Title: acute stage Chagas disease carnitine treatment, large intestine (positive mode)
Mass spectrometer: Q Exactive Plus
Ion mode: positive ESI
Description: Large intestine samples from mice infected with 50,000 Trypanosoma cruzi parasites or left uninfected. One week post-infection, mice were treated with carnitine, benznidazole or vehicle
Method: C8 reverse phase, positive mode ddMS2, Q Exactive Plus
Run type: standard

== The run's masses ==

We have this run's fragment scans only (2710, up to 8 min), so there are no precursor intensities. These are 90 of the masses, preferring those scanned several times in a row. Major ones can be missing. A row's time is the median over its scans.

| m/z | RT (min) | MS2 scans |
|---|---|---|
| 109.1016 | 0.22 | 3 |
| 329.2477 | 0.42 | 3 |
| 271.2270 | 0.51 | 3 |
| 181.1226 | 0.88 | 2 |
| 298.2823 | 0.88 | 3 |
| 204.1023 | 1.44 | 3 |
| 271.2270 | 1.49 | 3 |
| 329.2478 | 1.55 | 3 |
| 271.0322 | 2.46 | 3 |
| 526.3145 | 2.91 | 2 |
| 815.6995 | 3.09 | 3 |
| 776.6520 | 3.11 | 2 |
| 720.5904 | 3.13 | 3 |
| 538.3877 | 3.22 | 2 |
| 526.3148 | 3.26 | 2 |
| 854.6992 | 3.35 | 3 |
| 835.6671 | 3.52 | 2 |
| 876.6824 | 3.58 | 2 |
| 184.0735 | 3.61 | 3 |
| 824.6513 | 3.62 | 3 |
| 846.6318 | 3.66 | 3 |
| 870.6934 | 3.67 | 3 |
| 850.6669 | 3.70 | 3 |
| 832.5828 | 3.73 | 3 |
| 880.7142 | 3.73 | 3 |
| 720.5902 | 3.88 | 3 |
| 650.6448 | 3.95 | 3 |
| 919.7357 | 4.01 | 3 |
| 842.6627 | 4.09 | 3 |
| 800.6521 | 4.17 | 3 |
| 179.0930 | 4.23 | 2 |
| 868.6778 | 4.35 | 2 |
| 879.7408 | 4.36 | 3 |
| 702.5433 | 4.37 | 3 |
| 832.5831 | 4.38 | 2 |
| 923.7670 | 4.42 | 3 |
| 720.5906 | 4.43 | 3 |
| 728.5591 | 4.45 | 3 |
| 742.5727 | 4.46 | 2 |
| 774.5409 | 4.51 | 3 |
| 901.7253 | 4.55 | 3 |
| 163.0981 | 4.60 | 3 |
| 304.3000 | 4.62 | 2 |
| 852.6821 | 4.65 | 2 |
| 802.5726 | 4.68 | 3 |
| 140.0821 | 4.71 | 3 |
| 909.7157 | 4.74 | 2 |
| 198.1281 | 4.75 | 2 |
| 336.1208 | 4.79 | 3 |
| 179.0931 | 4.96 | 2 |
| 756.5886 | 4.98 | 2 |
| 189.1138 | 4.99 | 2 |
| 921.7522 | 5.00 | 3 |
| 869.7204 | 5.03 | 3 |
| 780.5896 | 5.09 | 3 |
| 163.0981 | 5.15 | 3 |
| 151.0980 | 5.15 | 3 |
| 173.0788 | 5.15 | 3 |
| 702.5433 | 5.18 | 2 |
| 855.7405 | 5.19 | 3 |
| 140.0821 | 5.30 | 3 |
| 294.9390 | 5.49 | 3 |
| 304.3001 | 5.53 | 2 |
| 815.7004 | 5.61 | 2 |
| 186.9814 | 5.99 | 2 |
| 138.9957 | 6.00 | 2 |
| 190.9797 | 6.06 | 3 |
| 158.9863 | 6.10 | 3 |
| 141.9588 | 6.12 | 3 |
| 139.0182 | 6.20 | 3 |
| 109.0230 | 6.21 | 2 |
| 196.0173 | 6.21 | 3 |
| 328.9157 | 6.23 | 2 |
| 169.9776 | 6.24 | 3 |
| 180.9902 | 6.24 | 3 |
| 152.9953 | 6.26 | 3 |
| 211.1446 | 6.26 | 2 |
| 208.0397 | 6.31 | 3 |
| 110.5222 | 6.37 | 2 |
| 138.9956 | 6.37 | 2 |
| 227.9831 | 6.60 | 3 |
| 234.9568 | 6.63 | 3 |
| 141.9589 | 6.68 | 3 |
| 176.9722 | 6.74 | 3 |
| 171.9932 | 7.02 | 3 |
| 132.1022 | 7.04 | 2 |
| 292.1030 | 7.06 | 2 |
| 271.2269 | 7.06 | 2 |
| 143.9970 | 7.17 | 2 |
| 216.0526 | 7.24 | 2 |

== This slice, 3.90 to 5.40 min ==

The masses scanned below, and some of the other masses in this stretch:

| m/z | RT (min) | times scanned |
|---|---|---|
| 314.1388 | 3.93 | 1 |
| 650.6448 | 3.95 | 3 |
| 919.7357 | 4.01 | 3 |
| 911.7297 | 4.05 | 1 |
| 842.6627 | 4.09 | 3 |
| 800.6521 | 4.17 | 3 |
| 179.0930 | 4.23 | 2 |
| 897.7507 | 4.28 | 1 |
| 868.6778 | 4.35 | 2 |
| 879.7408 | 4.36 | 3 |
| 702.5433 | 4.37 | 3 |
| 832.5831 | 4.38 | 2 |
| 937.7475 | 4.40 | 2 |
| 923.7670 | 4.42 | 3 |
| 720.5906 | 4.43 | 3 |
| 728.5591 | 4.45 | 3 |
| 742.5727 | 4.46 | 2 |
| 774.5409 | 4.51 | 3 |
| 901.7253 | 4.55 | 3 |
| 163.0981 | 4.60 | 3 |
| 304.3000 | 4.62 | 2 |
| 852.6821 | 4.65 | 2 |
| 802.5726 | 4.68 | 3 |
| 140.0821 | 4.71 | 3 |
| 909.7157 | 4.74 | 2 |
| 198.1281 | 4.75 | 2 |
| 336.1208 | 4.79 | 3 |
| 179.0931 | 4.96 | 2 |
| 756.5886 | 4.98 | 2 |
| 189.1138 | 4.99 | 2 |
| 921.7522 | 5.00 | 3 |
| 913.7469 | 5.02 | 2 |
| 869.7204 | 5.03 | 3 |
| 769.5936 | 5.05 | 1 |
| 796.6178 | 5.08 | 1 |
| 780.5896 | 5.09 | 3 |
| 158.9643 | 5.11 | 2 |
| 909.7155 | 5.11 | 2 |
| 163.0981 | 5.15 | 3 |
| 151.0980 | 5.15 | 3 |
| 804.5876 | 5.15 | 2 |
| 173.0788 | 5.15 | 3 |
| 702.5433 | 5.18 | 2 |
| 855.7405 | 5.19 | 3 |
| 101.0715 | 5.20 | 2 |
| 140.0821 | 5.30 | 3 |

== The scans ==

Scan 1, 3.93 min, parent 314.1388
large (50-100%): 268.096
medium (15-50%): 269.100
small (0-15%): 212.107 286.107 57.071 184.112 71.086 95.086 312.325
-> [M+H]+ of C18H19NO4; best candidate, uncertain: Coumarin 314, CCOC(=O)c1cc2cc3c4c(c2oc1=O)CCCN4CCC3.

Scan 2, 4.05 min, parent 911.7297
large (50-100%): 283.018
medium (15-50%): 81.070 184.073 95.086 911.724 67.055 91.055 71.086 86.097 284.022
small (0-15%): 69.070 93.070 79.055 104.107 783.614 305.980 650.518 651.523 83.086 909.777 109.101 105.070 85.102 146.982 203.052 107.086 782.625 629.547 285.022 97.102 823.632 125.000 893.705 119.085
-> Fragments with one fitting formula: 109.101 C8H13+, 107.086 C8H11+, 105.070 C8H9+, 104.107 C5H14NO+, 97.102 C7H13+, 95.086 C7H11+, 93.070 C7H9+, 91.055 C7H7+, 86.097 C5H12N+, 85.102 C6H13+, 83.086 C6H11+, 81.070 C6H9+, 79.055 C6H7+, 71.086 C5H11+, 69.070 C5H9+, 67.055 C5H7+. Possible markers: 91.055 (benzyl or tropylium).

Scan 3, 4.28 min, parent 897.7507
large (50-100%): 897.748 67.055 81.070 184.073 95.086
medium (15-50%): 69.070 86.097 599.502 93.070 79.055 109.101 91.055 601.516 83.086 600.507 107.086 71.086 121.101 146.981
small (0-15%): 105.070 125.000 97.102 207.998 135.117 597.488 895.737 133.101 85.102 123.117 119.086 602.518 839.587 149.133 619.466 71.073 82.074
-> Fragments with one fitting formula: 149.133 C11H17+, 135.117 C10H15+, 133.101 C10H13+, 123.117 C9H15+, 121.101 C9H13+, 119.086 C9H11+, 109.101 C8H13+, 107.086 C8H11+, 105.070 C8H9+, 97.102 C7H13+, 95.086 C7H11+, 93.070 C7H9+, 91.055 C7H7+, 86.097 C5H12N+, 85.102 C6H13+, 83.086 C6H11+, 81.070 C6H9+, 79.055 C6H7+, 71.086 C5H11+, 69.070 C5H9+, 67.055 C5H7+. Possible markers: 91.055 (benzyl or tropylium).

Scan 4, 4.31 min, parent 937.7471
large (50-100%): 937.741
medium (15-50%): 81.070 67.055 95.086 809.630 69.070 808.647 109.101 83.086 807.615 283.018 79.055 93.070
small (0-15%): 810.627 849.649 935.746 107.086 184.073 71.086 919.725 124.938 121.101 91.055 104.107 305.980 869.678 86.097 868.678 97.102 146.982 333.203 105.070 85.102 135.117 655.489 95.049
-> Fragments with one fitting formula: 135.117 C10H15+, 121.101 C9H13+, 109.101 C8H13+, 107.086 C8H11+, 105.070 C8H9+, 104.107 C5H14NO+, 97.102 C7H13+, 95.086 C7H11+, 95.049 C6H7O+, 93.070 C7H9+, 91.055 C7H7+, 86.097 C5H12N+, 85.102 C6H13+, 83.086 C6H11+, 81.070 C6H9+, 79.055 C6H7+, 71.086 C5H11+, 69.070 C5H9+, 67.055 C5H7+. Possible markers: 104.107 (choline), 91.055 (benzyl or tropylium).

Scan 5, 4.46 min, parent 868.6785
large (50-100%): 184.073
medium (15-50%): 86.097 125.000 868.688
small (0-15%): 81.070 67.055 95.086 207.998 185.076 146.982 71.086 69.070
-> C50H95NO8P+; most likely C50H94NO8P as [M+H]+. No structure assigned. A better scan would help confirm this.
Annotated peaks:
- 67.055 C5H7+
- 69.070 C5H9+
- 71.086 C5H11+
- 81.070 C6H9+
- 86.097 C5H12N+
- 95.086 C7H11+
- 125.000 C2H6O4P+
- 184.073 C5H15NO4P+

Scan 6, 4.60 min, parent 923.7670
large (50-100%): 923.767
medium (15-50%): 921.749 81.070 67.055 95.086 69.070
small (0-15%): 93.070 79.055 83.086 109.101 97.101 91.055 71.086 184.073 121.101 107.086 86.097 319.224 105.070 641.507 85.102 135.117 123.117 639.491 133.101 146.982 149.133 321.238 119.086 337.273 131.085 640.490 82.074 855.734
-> Fragments with one fitting formula: 149.133 C11H17+, 135.117 C10H15+, 133.101 C10H13+, 131.085 C10H11+, 123.117 C9H15+, 121.101 C9H13+, 119.086 C9H11+, 109.101 C8H13+, 107.086 C8H11+, 105.070 C8H9+, 97.101 C7H13+, 95.086 C7H11+, 93.070 C7H9+, 91.055 C7H7+, 86.097 C5H12N+, 85.102 C6H13+, 83.086 C6H11+, 81.070 C6H9+, 79.055 C6H7+, 71.086 C5H11+, 69.070 C5H9+, 67.055 C5H7+. Possible markers: 91.055 (benzyl or tropylium).

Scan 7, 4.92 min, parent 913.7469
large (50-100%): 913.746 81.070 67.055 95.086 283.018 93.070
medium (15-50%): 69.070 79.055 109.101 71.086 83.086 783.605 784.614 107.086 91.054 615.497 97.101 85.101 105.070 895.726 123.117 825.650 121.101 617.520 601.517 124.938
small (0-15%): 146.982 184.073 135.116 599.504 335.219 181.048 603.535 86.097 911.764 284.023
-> Best ion formula, uncertain: C57H101O8+.
Annotated peaks:
- 67.055 C5H7+
- 69.070 C5H9+
- 71.086 C5H11+
- 79.055 C6H7+
- 81.070 C6H9+
- 83.086 C6H11+
- 85.101 C6H13+
- 91.054 C7H7+
- 93.070 C7H9+
- 95.086 C7H11+
- 97.101 C7H13+
- 105.070 C8H9+
- 107.086 C8H11+
- 109.101 C8H13+
- 121.101 C9H13+
- 123.117 C9H15+
- 135.116 C10H15+
- 599.504 C39H67O4+
- 603.535 C39H71O4+
- 913.746 precursor

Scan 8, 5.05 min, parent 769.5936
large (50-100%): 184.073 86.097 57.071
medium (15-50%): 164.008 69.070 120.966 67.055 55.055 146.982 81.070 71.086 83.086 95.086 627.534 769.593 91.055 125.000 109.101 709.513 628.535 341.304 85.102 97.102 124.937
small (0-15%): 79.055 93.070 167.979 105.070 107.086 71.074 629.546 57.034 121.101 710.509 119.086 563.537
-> Likely the lipid PC O-36:4 (C44H82NO7P, [M+H]+). What was isolated is the M+1 isotope of that ion.

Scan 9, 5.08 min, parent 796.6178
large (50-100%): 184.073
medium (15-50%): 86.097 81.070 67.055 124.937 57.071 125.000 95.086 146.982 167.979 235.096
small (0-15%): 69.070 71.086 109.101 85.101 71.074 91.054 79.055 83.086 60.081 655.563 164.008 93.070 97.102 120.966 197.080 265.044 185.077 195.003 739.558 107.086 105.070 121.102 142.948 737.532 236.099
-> Fragments with one fitting formula: 109.101 C8H13+, 97.102 C7H13+, 95.086 C7H11+, 93.070 C7H9+, 91.054 C7H7+, 86.097 C5H12N+, 85.101 C6H13+, 83.086 C6H11+, 81.070 C6H9+, 79.055 C6H7+, 71.086 C5H11+, 69.070 C5H9+, 67.055 C5H7+, 57.071 C4H9+.

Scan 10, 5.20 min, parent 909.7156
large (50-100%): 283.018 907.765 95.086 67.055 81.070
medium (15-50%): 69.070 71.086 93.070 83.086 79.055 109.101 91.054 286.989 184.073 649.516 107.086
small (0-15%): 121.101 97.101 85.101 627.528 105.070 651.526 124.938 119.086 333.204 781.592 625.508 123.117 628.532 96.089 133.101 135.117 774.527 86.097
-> Best ion formula, uncertain: C55H98NaO8+. This spectrum alone may not be enough to confirm it.
Annotated peaks:
- 67.055 C5H7+
- 69.070 C5H9+
- 71.086 C5H11+
- 79.055 C6H7+
- 81.070 C6H9+
- 83.086 C6H11+
- 85.101 C6H13+
- 91.054 C7H7+
- 93.070 C7H9+
- 95.086 C7H11+
- 97.101 C7H13+
- 105.070 C8H9+
- 107.086 C8H11+
- 109.101 C8H13+
- 119.086 C9H11+
- 121.101 C9H13+
- 123.117 C9H15+
- 133.101 C10H13+
- 135.117 C10H15+
- 333.204 C18H30NaO4+

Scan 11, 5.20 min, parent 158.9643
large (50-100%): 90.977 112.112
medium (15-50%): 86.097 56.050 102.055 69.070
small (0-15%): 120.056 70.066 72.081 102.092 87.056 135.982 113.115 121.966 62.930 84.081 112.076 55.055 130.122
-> No confident match or formula.

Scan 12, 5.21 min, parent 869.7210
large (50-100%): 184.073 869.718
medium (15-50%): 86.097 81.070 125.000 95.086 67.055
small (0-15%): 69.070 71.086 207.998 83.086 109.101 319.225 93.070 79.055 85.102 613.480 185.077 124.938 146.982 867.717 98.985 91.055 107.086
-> Fragments with one fitting formula: 109.101 C8H13+, 95.086 C7H11+, 93.070 C7H9+, 86.097 C5H12N+, 85.102 C6H13+, 83.086 C6H11+, 81.070 C6H9+, 79.055 C6H7+, 71.086 C5H11+, 69.070 C5H9+, 67.055 C5H7+.

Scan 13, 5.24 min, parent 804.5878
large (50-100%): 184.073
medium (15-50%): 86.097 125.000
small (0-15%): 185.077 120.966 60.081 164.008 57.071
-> Best ion formula, uncertain: C47H83NO7P+.
Annotated peaks:
- 57.071 C4H9+
- 60.081 C3H10N+
- 86.097 C5H12N+
- 125.000 C2H6O4P+
- 184.073 C5H15NO4P+

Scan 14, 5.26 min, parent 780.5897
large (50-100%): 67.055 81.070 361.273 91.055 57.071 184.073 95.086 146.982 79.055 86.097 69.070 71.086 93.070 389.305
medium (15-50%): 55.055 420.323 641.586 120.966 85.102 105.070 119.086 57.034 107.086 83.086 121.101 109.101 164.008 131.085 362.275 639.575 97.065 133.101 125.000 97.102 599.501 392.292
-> Best ion formula, uncertain: C45H83NO7P+. A better scan would help confirm this.
Annotated peaks:
- 55.055 C4H7+
- 57.034 C3H5O+
- 57.071 C4H9+
- 67.055 C5H7+
- 69.070 C5H9+
- 71.086 C5H11+
- 79.055 C6H7+
- 81.070 C6H9+
- 83.086 C6H11+
- 85.102 C6H13+
- 86.097 C5H12N+
- 91.055 C7H7+
- 93.070 C7H9+
- 95.086 C7H11+
- 97.065 C6H9O+
- 97.102 C7H13+
- 105.070 C8H9+
- 107.086 C8H11+
- 109.101 C8H13+
- 119.086 C9H11+
- 121.101 C9H13+
- 125.000 C2H6O4P+
- 131.085 C10H11+
- 133.101 C10H13+
- 184.073 C5H15NO4P+
- 389.305 C25H41O3+
- 392.292 C20H43NO4P+

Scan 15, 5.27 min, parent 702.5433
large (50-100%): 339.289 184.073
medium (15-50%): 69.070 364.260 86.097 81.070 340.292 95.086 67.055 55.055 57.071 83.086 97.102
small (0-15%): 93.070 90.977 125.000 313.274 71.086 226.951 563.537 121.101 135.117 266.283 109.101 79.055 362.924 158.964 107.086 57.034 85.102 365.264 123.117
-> The ion is C39H77NO7P+. Class: Glycerophospholipids.
Annotated peaks:
- 55.055 C4H7+
- 57.034 C3H5O+
- 57.071 C4H9+
- 67.055 C5H7+
- 69.070 C5H9+
- 71.086 C5H11+
- 79.055 C6H7+
- 81.070 C6H9+
- 83.086 C6H11+
- 85.102 C6H13+
- 86.097 C5H12N+
- 93.070 C7H9+
- 95.086 C7H11+
- 97.102 C7H13+
- 107.086 C8H11+
- 109.101 C8H13+
- 121.101 C9H13+
- 123.117 C9H15+
- 125.000 C2H6O4P+
- 135.117 C10H15+
- 184.073 C5H15NO4P+
- 313.274 C19H37O3+

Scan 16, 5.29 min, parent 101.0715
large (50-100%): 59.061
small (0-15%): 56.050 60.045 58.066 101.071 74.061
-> C4H9N2O+; most likely C4H8N2O as [M+H]+. No structure assigned.
Annotated peaks:
- 56.050 C3H6N+ (CH3NO lost)
- 58.066 C3H8N+ (HNCO lost)
- 59.061 C2H7N2+ (C2H2O lost)
- 60.045 C2H6NO+ (C2H3N lost)
- 74.061 C3H8NO+ (HCN lost)
- 101.071 precursor

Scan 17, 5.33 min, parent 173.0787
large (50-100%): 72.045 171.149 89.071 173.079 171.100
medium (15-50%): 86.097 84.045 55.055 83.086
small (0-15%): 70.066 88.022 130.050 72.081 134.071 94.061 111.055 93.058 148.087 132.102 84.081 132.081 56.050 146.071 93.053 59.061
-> Fragments with one fitting formula: 134.071 C7H8N3+, 130.050 C5H8NO3+, 111.055 C5H7N2O+, 70.066 C4H8N+.

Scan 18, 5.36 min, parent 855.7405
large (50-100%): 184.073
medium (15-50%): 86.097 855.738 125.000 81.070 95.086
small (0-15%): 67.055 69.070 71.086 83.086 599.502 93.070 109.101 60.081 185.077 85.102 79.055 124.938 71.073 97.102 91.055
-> Fragments with one fitting formula: 109.101 C8H13+, 95.086 C7H11+, 93.070 C7H9+, 86.097 C5H12N+, 85.102 C6H13+, 83.086 C6H11+, 81.070 C6H9+, 79.055 C6H7+, 71.086 C5H11+, 69.070 C5H9+, 67.055 C5H7+.

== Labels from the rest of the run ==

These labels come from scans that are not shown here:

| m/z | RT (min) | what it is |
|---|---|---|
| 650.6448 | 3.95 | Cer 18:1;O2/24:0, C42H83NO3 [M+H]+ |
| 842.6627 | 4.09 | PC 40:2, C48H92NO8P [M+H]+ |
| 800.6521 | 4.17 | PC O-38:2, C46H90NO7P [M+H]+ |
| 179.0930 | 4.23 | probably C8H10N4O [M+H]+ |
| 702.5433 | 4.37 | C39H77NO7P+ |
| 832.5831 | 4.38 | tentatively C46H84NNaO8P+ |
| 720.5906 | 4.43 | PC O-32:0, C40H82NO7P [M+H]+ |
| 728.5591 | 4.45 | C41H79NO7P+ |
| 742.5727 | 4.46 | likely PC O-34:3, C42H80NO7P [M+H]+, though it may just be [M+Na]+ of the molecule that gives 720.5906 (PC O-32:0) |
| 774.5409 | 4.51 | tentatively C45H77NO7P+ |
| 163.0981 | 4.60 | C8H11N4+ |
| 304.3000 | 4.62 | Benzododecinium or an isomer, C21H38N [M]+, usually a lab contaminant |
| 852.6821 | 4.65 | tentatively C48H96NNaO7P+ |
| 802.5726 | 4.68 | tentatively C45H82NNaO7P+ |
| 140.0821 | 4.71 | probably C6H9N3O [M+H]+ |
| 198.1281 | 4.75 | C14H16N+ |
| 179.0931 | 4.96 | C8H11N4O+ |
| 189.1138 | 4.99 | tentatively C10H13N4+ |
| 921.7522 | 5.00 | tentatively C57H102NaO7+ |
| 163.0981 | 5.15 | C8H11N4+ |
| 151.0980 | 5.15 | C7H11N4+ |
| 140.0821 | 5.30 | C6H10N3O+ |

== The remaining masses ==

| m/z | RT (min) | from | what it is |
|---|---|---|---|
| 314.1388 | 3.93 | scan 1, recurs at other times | tentatively Coumarin 314, C18H19NO4 [M+H]+, usually a lab contaminant (perhaps background, or a peak's tail) |
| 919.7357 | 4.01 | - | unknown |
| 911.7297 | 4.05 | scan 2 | unknown |
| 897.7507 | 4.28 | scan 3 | unknown |
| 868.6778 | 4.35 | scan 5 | probably C50H94NO8P [M+H]+ |
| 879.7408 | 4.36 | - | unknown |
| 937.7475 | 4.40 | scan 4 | unknown |
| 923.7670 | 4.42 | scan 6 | unknown |
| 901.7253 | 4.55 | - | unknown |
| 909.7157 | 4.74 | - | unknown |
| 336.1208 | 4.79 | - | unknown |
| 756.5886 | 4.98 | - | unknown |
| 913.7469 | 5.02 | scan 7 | tentatively C57H101O8+ |
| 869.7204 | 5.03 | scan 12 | unknown |
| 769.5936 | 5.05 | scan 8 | perhaps an isotope peak of C44H83NO7P+ |
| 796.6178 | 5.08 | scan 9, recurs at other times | unknown (perhaps background, or a peak's tail) |
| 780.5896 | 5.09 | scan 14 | tentatively C45H83NO7P+ |
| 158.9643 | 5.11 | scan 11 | unknown |
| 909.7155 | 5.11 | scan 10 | tentatively C55H98NaO8+ |
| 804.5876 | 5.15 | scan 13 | tentatively C47H83NO7P+ |
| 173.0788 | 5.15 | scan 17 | unknown |
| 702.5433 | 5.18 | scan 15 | C39H77NO7P+ |
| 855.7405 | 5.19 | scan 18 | unknown |
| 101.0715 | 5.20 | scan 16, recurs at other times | probably C4H8N2O [M+H]+ (perhaps background, or a peak's tail) |